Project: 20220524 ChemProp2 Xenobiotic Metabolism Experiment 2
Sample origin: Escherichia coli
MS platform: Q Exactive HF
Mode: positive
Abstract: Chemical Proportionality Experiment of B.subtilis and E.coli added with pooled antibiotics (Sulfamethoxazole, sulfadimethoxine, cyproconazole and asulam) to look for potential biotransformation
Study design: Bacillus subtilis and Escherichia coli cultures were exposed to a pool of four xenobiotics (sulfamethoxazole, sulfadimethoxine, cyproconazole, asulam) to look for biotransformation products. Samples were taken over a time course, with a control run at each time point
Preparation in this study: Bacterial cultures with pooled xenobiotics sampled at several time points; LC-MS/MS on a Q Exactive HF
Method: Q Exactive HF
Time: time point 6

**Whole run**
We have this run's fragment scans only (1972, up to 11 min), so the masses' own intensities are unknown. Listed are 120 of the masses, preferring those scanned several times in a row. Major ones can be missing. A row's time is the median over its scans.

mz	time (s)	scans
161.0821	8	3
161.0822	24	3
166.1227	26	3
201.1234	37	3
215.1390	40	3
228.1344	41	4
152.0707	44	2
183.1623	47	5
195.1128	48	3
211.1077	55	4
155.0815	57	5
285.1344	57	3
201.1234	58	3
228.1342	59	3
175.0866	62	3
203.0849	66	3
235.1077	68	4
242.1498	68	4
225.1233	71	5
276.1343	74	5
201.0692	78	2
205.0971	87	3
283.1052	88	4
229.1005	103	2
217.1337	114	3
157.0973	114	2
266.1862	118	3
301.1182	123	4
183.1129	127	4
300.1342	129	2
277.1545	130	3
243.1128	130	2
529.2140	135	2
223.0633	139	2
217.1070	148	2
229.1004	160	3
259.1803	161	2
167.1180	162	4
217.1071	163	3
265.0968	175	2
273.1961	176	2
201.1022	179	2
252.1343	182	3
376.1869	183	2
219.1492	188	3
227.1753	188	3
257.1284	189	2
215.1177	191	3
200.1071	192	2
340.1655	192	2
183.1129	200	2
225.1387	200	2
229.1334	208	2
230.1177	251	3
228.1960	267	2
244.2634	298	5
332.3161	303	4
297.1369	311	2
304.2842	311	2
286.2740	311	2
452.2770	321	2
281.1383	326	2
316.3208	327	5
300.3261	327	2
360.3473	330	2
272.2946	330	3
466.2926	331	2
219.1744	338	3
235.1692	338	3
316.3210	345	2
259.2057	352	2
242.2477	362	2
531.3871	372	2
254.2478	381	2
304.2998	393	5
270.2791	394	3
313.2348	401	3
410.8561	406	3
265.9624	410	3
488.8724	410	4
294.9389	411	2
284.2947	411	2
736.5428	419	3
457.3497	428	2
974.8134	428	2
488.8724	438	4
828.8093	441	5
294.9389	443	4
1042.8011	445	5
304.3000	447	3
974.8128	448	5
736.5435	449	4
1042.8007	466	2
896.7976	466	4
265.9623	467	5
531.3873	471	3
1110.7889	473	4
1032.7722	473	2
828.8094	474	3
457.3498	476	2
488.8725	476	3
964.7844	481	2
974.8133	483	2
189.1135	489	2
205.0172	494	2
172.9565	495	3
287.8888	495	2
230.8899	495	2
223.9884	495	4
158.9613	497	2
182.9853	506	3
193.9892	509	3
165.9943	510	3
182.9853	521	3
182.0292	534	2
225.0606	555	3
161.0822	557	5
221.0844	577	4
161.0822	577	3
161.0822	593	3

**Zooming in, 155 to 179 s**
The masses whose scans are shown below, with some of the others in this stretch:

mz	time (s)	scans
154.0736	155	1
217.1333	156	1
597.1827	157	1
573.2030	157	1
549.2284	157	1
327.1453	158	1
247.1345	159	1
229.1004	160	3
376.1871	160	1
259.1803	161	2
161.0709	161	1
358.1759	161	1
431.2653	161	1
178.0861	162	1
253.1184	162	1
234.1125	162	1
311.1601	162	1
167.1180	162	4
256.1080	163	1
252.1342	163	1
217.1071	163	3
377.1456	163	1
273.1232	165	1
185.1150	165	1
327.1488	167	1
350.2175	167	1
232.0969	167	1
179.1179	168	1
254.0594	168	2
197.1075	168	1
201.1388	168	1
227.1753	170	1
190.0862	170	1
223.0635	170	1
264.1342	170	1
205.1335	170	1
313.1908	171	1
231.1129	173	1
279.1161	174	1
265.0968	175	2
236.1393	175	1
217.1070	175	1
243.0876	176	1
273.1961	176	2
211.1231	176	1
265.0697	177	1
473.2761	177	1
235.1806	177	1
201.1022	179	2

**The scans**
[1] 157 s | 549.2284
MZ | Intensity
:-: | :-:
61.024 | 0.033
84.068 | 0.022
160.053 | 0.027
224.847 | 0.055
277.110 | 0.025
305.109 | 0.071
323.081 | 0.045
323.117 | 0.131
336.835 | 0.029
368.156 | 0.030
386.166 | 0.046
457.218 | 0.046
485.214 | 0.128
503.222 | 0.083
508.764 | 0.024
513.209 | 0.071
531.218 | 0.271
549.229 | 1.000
Best formula C23H27F3N10O3 as [M+H]+; not identified further.
Peaks:
  368.156 = C14H17F3N9+
  485.214 = C22H24F3N10+ (CH2O2 + H2O lost)
  503.222 = C22H27F2N9O3+•
  513.209 = C23H24F3N10O+ (2 H2O lost)
  531.218 = C23H26F3N10O2+ (H2O lost)
  549.229 = C23H28F3N10O3+ (precursor)

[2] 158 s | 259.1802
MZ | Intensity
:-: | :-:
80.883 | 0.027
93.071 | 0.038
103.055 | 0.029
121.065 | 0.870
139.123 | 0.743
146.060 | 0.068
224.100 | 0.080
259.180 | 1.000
The ion is C16H23N2O+. Confidence 0.98.
Peaks:
  93.071 = C7H9+
  121.065 = C8H9O+
  139.123 = C8H15N2+
  146.060 = C9H8NO+
  259.180 = C16H23N2O+ (precursor)

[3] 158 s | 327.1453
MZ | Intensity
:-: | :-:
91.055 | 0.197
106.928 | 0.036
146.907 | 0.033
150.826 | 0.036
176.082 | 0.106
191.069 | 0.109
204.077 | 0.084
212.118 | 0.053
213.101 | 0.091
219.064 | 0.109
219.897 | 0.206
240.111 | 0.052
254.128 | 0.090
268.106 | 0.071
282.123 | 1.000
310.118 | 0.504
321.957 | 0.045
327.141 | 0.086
Likely formula C17H18N4O3 ([M+H]+, ion C17H19N4O3+). Confidence 0.96.
Peaks:
  91.055 = C7H7+
  176.082 = C9H10N3O+
  191.069 = C9H9N3O2+•
  204.077 = C10H10N3O2+
  212.118 = C13H14N3+
  219.064 = C10H9N3O3+•
  254.128 = C15H16N3O+ (C2H3NO2 lost)
  282.123 = C16H16N3O2+ (CH3NO lost)
  310.118 = C17H16N3O3+ (NH3 lost)

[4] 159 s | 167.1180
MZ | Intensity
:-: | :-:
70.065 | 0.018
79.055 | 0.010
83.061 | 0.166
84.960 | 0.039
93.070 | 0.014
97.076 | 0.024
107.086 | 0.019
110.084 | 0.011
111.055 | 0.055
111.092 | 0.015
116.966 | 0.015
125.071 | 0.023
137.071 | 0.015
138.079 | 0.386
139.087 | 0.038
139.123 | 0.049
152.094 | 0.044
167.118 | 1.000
Likely formula C9H14N2O ([M+H]+, ion C9H15N2O+). Confidence 0.93.
Chance of each structure for C9H14N2O [M+H]+:
  CCC(C)c1nccnc1OC: 0.25
  CCC(C)c1cnc(C)c(O)n1 (in silico): 0.03
  CCC(C)c1ncc(C)[nH]c1=O (in silico): 0.03
  not listed: 0.69
Peaks:
  70.065 = C4H8N+ (C5H7NO lost)
  83.061 = C4H7N2+ (C5H8O lost)
  97.076 = C5H9N2+ (C4H6O lost)
  107.086 = C8H11+ (CH4N2O lost)
  111.055 = C5H7N2O+ (C4H8 lost)
  125.071 = C6H9N2O+ (C3H6 lost)
  138.079 = C7H10N2O+•
  139.087 = C7H11N2O+ (C2H4 lost)
  139.123 = C8H15N2+ (CO lost)
  152.094 = C8H12N2O+•
  167.118 = C9H15N2O+ (precursor)

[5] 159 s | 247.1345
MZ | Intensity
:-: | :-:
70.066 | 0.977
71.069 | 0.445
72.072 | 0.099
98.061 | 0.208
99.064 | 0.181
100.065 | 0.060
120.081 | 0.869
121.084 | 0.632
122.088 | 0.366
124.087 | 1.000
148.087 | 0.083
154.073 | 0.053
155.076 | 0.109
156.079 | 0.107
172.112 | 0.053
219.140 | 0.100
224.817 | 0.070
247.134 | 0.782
Mass differences fit CO to 219.140. Small ions: 172.112 C12H14N+, 124.087 C6H10N3+. No confident formula. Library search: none.

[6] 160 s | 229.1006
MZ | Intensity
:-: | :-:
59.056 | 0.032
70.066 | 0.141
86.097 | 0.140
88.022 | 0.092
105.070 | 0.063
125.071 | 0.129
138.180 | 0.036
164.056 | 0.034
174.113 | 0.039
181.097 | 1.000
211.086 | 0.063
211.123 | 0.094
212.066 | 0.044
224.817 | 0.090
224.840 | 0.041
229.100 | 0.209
Likely formula C10H16N2O2S ([M+H]+, ion C10H17N2O2S+). Confidence 0.95. Likely class: Carboxylic acids and derivatives.
Chance of each structure for C10H16N2O2S [M+H]+:
  cyclo(methionylpropyl), CSCCC1NC(=O)C2CCCN2C1=O: 0.45
  not listed: 0.55
Peaks:
  70.066 = C4H8N+
  86.097 = C5H12N+
  88.022 = C3H6NS+
  105.070 = C8H9+
  125.071 = C6H9N2O+
  181.097 = C9H13N2O2+ (CH4S lost)
  229.100 = C10H17N2O2S+ (precursor)

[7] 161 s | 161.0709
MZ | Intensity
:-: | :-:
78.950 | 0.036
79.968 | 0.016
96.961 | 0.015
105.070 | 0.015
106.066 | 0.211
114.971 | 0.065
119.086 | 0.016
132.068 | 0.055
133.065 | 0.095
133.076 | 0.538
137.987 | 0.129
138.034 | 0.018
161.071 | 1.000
Likely formula C9H8N2O ([M+H]+, ion C9H9N2O+). Confidence 0.95.
Chance of each structure for C9H8N2O [M+H]+:
  N-(1H-indol-3-yl)formamide, O=CNc1c[nH]c2ccccc12: 0.19
  4-(1,3-oxazol-5-yl)aniline, Nc1ccc(-c2cnco2)cc1: 0.04
  not listed: 0.77
Peaks:
  106.066 = C7H8N+ (C2HNO lost)
  132.068 = C8H8N2+•
  133.076 = C8H9N2+ (CO lost)
  161.071 = C9H9N2O+ (precursor)

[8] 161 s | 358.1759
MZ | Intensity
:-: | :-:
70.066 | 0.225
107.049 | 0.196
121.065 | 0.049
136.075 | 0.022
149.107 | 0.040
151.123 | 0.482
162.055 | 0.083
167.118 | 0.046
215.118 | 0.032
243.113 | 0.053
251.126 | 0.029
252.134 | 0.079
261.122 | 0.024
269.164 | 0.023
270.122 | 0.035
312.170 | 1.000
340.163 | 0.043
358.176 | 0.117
The ion is C19H24N3O4+. Confidence 0.99.
Peaks:
  70.066 = C4H8N+
  107.049 = C7H7O+
  121.065 = C8H9O+
  151.123 = C9H15N2+
  162.055 = C9H8NO2+
  167.118 = C9H15N2O+
  243.113 = C14H15N2O2+
  252.134 = C12H18N3O3+
  312.170 = C18H22N3O2+ (CH2O2 lost)
  358.176 = C19H24N3O4+ (precursor)

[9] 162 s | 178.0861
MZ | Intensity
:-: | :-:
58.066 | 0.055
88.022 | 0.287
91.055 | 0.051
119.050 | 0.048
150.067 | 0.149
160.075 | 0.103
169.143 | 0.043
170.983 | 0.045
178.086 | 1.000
The ion is C10H12NO2+.

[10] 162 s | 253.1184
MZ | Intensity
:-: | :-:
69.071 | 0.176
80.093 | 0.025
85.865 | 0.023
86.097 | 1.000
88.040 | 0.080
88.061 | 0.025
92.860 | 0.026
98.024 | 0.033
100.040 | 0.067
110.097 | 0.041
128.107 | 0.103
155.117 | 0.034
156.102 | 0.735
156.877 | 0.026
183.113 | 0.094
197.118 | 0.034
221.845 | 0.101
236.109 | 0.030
The ion is C12H17N2O4+. Confidence 0.98. Likely class: Carboxylic acids and derivatives.
Peaks:
  69.071 = C5H9+
  86.097 = C5H12N+
  88.040 = C3H6NO2+
  100.040 = C4H6NO2+
  110.097 = C7H12N+
  128.107 = C7H14NO+
  156.102 = C8H14NO2+ (C4H3NO2 lost)
  183.113 = C9H15N2O2+ (C3H2O2 lost)

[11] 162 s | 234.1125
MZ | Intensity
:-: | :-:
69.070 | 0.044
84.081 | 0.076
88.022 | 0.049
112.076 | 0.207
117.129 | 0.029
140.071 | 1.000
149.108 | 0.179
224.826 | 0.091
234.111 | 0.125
Likely formula C13H15NO3 ([M+H]+, ion C13H16NO3+). Confidence 0.72.
Chance of each structure for C13H15NO3 [M+H]+:
  1-(2-phenoxyethyl)piperidine-2,6-dione, O=C1CCCC(=O)N1CCOc1ccccc1: 0.17
  not listed: 0.83
Peaks:
  69.070 = C5H9+
  84.081 = C5H10N+
  112.076 = C6H10NO+
  140.071 = C7H10NO2+ (C6H6O lost)
  234.111 = C13H16NO3+ (precursor)

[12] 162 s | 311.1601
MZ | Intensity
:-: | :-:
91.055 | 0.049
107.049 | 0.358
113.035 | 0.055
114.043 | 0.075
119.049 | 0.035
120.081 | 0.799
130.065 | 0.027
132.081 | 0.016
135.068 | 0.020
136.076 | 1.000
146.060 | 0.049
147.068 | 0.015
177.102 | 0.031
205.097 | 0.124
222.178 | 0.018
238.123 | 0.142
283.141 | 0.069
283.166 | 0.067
Ion formula probably C15H23N2O5+. Confidence 0.70.
Peaks:
  91.055 = C7H7+
  107.049 = C7H7O+
  113.035 = C4H5N2O2+
  120.081 = C8H10N+
  136.076 = C8H10NO+
  146.060 = C9H8NO+
  205.097 = C11H13N2O2+
  283.166 = C14H23N2O4+ (CO lost)

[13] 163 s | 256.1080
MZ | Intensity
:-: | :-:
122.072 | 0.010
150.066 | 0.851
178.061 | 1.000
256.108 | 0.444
Likely formula C14H13N3O2 ([M+H]+, ion C14H14N3O2+). Confidence 0.98.
Peaks:
  150.066 = C7H8N3O+
  178.061 = C8H8N3O2+ (C6H6 lost)
  256.108 = C14H14N3O2+ (precursor)

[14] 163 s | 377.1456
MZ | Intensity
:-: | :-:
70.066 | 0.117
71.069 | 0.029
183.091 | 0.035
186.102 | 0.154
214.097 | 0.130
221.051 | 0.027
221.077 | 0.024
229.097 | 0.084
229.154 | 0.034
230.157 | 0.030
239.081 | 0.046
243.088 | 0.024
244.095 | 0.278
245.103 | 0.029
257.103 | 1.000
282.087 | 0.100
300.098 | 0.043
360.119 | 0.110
[M+H]+ of C17H20N4O6, probably Riboflavin, Cc1cc2nc3c(=O)[nH]c(=O)nc-3n(CC(O)C(O)C(O)CO)c2cc1C. Confidence 0.80. Likely class: Pteridines and derivatives.
Chance of each structure for C17H20N4O6 [M+H]+:
  Riboflavin, Cc1cc2nc3c(=O)[nH]c(=O)nc-3n(CC(O)C(O)C(O)CO)c2cc1C: 0.80
  not listed: 0.20
Peaks:
  70.066 = C4H8N+
  186.102 = C11H12N3+
  214.097 = C12H12N3O+
  229.097 = C13H13N2O2+
  282.087 = C15H12N3O3+
  300.098 = C15H14N3O4+ (C2H7NO2 lost)
  360.119 = C17H18N3O6+ (NH3 lost)

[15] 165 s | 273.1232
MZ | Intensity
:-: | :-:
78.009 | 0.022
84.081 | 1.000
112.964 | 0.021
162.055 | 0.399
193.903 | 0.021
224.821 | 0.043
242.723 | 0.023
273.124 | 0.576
Likely formula C15H16N2O3 ([M+H]+, ion C15H17N2O3+). Confidence 0.88.
Chance of each structure for C15H16N2O3 [M+H]+:
  N-(2-oxochromen-6-yl)piperidine-2-carboxamide, O=C(Nc1ccc2oc(=O)ccc2c1)C1CCCCN1: 0.14
  1-amino-N-(2-oxochromen-6-yl)cyclopentane-1-carboxamide, NC1(C(=O)Nc2ccc3oc(=O)ccc3c2)CCCC1: 0.04
  not listed: 0.82
Peaks:
  84.081 = C5H10N+
  162.055 = C9H8NO2+
  273.124 = C15H17N2O3+ (precursor)

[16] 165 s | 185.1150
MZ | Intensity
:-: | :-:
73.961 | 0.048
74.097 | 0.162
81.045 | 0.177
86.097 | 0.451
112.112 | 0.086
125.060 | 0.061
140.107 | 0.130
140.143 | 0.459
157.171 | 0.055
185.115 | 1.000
Small ions: 140.107 C8H14NO+, 125.060 C7H9O2+, 112.112 C7H14N+, 74.097 C4H12N+. No confident formula. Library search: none.

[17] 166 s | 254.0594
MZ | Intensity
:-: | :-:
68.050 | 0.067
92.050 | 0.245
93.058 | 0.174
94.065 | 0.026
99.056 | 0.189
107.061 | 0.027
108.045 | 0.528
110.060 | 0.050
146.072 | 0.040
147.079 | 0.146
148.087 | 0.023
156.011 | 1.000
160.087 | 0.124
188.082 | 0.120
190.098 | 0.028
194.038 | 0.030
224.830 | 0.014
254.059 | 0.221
Likely formula C10H11N3O3S ([M+H]+, ion C10H12N3O3S+). Confidence 1.00. Likely class: Benzene and substituted derivatives.
Peaks:
  68.050 = C4H6N+
  92.050 = C6H6N+
  93.058 = C6H7N+•
  99.056 = C4H7N2O+
  108.045 = C6H6NO+
  110.060 = C6H8NO+
  147.079 = C8H9N3+•
  156.011 = C6H6NO2S+ (C4H6N2O lost)
  160.087 = C9H10N3+ (CH2O3S lost)
  188.082 = C10H10N3O+ (H2O2S lost)
  254.059 = C10H12N3O3S+ (precursor)

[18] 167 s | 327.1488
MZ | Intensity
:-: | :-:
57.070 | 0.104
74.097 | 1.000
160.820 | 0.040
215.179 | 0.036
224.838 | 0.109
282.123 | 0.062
Small ions: 74.097 C4H12N+, 57.070 C4H9+. Candidate ion formulas, none certain: C22H19N2O+ 0.64. The first would be C22H18N2O as [M+H]+. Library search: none.

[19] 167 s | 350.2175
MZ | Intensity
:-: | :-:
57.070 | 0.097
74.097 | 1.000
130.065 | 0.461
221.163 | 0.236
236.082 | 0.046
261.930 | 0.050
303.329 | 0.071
Small ions: 130.065 C9H8N+, 74.097 C4H12N+. Candidate ion formulas, none certain: C16H32NO7+ 0.62. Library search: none.

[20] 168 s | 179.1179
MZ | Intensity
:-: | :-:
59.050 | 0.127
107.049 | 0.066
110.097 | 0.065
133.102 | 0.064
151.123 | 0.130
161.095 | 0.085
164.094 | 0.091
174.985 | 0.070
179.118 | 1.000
The ion is C10H15N2O+. Confidence 0.97.
Peaks:
  59.050 = C3H7O+
  107.049 = C7H7O+ (C3H8N2 lost)
  110.097 = C7H12N+ (C3H3NO lost)
  151.123 = C9H15N2+ (CO lost)
  164.094 = C9H12N2O+•
  179.118 = C10H15N2O+ (precursor)

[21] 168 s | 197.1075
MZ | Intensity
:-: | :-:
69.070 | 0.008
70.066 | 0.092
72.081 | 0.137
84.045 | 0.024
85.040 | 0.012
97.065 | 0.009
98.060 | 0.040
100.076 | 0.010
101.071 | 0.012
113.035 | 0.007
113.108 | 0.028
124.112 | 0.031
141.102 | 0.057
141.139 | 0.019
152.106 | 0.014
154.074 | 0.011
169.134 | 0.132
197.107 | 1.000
Ion formula probably C13H13N2+. This ion alone may not settle the call.

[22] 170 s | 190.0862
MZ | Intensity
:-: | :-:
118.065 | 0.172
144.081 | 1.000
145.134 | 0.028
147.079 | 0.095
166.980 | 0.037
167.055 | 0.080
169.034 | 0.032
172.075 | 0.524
Tentatively 2-hydroxy-1-(1H-indol-3-yl)propan-1-one, CC(O)C(=O)c1c[nH]c2ccccc12 (C11H11NO2, [M+H]+). Confidence 0.51.
Chance of each structure for C11H11NO2 [M+H]+:
  2-hydroxy-1-(1H-indol-3-yl)propan-1-one, CC(O)C(=O)c1c[nH]c2ccccc12: 0.51
  not listed: 0.49
Peaks:
  118.065 = C8H8N+ (C3H4O2 lost)
  144.081 = C10H10N+ (CH2O2 lost)
  172.075 = C11H10NO+ (H2O lost)

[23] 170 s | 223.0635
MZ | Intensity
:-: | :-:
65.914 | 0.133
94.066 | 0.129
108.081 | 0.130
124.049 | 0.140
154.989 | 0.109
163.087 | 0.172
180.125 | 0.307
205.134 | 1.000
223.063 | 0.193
Small ions: 108.081 C7H10N+, 94.066 C6H8N+. No confident formula. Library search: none.

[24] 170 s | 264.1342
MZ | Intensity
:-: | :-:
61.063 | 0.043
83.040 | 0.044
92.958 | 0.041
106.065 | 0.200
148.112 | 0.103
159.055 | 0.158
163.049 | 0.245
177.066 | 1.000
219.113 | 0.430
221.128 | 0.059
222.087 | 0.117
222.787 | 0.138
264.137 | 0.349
Ion formula probably C13H18N3O3+. Confidence 0.76.
Peaks:
  106.065 = C7H8N+
  148.112 = C10H14N+
  159.055 = C9H7N2O+
  163.049 = C8H7N2O2+
  177.066 = C9H9N2O2+ (C4H9NO lost)
  219.113 = C12H15N2O2+ (CH3NO lost)
  221.128 = C12H17N2O2+ (HNCO lost)
  222.087 = C10H12N3O3+ (C3H6 lost)
  264.137 = C13H18N3O3+ (precursor)

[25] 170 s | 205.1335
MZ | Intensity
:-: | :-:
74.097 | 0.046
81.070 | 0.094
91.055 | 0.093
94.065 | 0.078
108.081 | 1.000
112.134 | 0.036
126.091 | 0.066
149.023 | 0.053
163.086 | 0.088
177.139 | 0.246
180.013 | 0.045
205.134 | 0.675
The ion is C12H17N2O+. Confidence 0.99.
Peaks:
  74.097 = C4H12N+
  81.070 = C6H9+
  91.055 = C7H7+
  94.065 = C6H8N+
  108.081 = C7H10N+ (C5H7NO lost)
  126.091 = C7H12NO+ (C5H5N lost)
  163.086 = C9H11N2O+ (C3H6 lost)
  177.139 = C11H17N2+ (CO lost)
  205.134 = C12H17N2O+ (precursor)

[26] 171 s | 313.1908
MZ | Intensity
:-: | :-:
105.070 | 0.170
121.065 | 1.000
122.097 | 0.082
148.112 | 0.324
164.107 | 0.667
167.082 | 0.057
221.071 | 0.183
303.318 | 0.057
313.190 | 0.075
The ion is C19H25N2O2+. Confidence 1.00. Likely class: Carboxylic acids and derivatives.
Peaks:
  105.070 = C8H9+
  121.065 = C8H9O+
  122.097 = C8H12N+
  148.112 = C10H14N+
  164.107 = C10H14NO+
  167.082 = C8H11N2O2+
  313.190 = C19H25N2O2+ (precursor)

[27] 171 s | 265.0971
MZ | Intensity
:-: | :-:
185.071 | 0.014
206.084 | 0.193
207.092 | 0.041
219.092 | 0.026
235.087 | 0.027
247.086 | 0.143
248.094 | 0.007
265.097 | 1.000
[M+H]+ of C16H12N2O2, probably Perlolyrine, OCc1ccc(-c2nccc3c2[nH]c2ccccc23)o1. Confidence 0.73.
Chance of each structure for C16H12N2O2 [M+H]+:
  Perlolyrine, OCc1ccc(-c2nccc3c2[nH]c2ccccc23)o1: 0.73
  not listed: 0.27
Peaks:
  185.071 = C11H9N2O+ (C5H4O lost)
  206.084 = C14H10N2+•
  207.092 = C14H11N2+ (C2H2O2 lost)
  219.092 = C15H11N2+ (CH2O2 lost)
  235.087 = C15H11N2O+ (CH2O lost)
  247.086 = C16H11N2O+ (H2O lost)
  265.097 = C16H13N2O2+ (precursor)

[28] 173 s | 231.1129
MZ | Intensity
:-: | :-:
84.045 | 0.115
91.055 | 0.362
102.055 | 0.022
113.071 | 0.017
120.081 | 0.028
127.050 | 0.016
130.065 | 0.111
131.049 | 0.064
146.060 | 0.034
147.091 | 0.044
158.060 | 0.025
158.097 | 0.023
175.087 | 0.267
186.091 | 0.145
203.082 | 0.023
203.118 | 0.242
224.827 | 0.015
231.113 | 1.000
The ion is C13H15N2O2+. Confidence 0.99.
Chance of each structure:
  3-benzyl-6-(2-hydroxyethyl)piperazine-2,5-dione, O=C1NC(Cc2ccccc2)C(=O)NC1CCO as [M+H-H2O]+: 0.12
  O=C1NC2CCC(=O)N2C1Cc1ccccc1 as [M+H]+: 0.06
  not listed: 0.82
Peaks:
  84.045 = C4H6NO+
  91.055 = C7H7+
  102.055 = C4H8NO2+
  113.071 = C5H9N2O+
  120.081 = C8H10N+
  127.050 = C5H7N2O2+
  130.065 = C9H8N+
  131.049 = C9H7O+
  146.060 = C9H8NO+ (C4H7NO lost)
  147.091 = C9H11N2+ (C4H4O2 lost)
  158.060 = C10H8NO+ (C3H7NO lost)
  158.097 = C11H12N+ (C2H3NO2 lost)
  175.087 = C10H11N2O+ (C3H4O lost)
  186.091 = C12H12NO+ (CH3NO lost)
  203.082 = C11H11N2O2+ (C2H4 lost)
  203.118 = C12H15N2O+ (CO lost)
  231.113 = C13H15N2O2+ (precursor)

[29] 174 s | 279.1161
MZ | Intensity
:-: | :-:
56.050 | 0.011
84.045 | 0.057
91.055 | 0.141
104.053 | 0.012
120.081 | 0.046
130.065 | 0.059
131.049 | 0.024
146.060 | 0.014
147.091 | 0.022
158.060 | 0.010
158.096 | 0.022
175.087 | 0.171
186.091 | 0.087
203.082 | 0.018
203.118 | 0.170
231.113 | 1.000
Likely formula C14H18N2O2S ([M+H]+, ion C14H19N2O2S+). Confidence 1.00. Likely class: Carboxylic acids and derivatives.
Chance of each structure for C14H18N2O2S [M+H]+:
  3-benzyl-6-(2-methylsulfanylethyl)piperazine-2,5-dione, CSCCC1NC(=O)C(Cc2ccccc2)NC1=O (in silico): 0.21
  not listed: 0.79
Peaks:
  84.045 = C4H6NO+
  91.055 = C7H7+
  120.081 = C8H10N+
  130.065 = C9H8N+
  175.087 = C10H11N2O+
  186.091 = C12H12NO+ (C2H7NOS lost)
  203.118 = C12H15N2O+ (C2H4OS lost)
  231.113 = C13H15N2O2+ (CH4S lost)

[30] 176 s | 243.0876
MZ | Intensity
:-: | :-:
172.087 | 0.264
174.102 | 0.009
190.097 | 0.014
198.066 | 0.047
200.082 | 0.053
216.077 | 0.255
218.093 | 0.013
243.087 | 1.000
C12H10N4O2, seen as [M+H]+. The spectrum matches lumichrome, Cc1cc2nc3[nH]c(=O)[nH]c(=O)c3nc2cc1C (MSI level 2).
Peaks:
  172.087 = C10H10N3+ (C2HNO2 lost)
  198.066 = C11H8N3O+ (CH3NO lost)
  200.082 = C11H10N3O+ (HNCO lost)
  216.077 = C11H10N3O2+ (HCN lost)
  243.087 = C12H11N4O2+ (precursor)

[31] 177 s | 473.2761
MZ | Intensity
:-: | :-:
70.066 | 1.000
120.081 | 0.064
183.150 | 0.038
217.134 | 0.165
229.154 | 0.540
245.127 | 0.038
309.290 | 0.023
The ion is C25H37N4O5+. Confidence 0.94. Likely class: Polypeptides.
Peaks:
  70.066 = C4H8N+
  120.081 = C8H10N+
  217.134 = C13H17N2O+
  229.154 = C11H21N2O3+

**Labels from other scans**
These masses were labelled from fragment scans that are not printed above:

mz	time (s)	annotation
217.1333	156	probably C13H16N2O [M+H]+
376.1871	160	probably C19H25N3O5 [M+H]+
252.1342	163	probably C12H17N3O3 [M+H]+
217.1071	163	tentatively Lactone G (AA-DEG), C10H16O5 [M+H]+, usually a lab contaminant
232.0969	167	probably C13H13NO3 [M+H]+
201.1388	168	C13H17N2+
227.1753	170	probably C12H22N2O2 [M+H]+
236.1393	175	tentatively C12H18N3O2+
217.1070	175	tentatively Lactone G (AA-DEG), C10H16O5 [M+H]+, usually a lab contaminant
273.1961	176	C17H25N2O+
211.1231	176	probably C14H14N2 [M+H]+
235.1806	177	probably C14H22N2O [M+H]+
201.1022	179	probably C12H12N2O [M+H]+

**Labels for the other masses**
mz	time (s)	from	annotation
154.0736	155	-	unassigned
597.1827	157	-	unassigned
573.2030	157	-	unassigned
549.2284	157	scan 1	probably C23H27F3N10O3 [M+H]+
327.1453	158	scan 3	probably C17H18N4O3 [M+H]+
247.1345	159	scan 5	unassigned
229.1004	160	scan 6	probably C10H16N2O2S [M+H]+
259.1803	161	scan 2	C16H23N2O+
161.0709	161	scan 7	probably C9H8N2O [M+H]+
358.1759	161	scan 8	C19H24N3O4+
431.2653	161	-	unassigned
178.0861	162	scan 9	probably C10H12NO2+
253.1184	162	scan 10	C12H17N2O4+
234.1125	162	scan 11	probably C13H15NO3 [M+H]+
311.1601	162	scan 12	tentatively C15H23N2O5+
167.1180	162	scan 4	probably C9H14N2O [M+H]+
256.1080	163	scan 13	probably C14H13N3O2 [M+H]+
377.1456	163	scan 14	likely Riboflavin, C17H20N4O6 [M+H]+
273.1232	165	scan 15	probably C15H16N2O3 [M+H]+
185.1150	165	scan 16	unassigned
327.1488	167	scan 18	unassigned
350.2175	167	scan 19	unassigned
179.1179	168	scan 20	C10H15N2O+
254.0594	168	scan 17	probably C10H11N3O3S [M+H]+
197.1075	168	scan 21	tentatively C13H13N2+
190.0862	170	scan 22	tentatively 2-hydroxy-1-(1H-indol-3-yl)propan-1-one, C11H11NO2 [M+H]+
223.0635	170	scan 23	unassigned
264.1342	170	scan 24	tentatively C13H18N3O3+
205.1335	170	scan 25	C12H17N2O+
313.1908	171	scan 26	C19H25N2O2+
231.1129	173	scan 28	C13H15N2O2+
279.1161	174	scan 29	probably C14H18N2O2S [M+H]+
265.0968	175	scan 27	likely Perlolyrine, C16H12N2O2 [M+H]+
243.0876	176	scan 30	putatively lumichrome, C12H10N4O2 [M+H]+
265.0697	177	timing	probably [M+Na]+ of the molecule that gives 243.0876 (putatively lumichrome)
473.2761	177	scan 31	C25H37N4O5+

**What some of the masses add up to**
- At 176 s, 2 masses probably come from one molecule, putatively lumichrome (C12H10N4O2): 243.0876 [M+H]+ and 265.0697 [M+Na]+.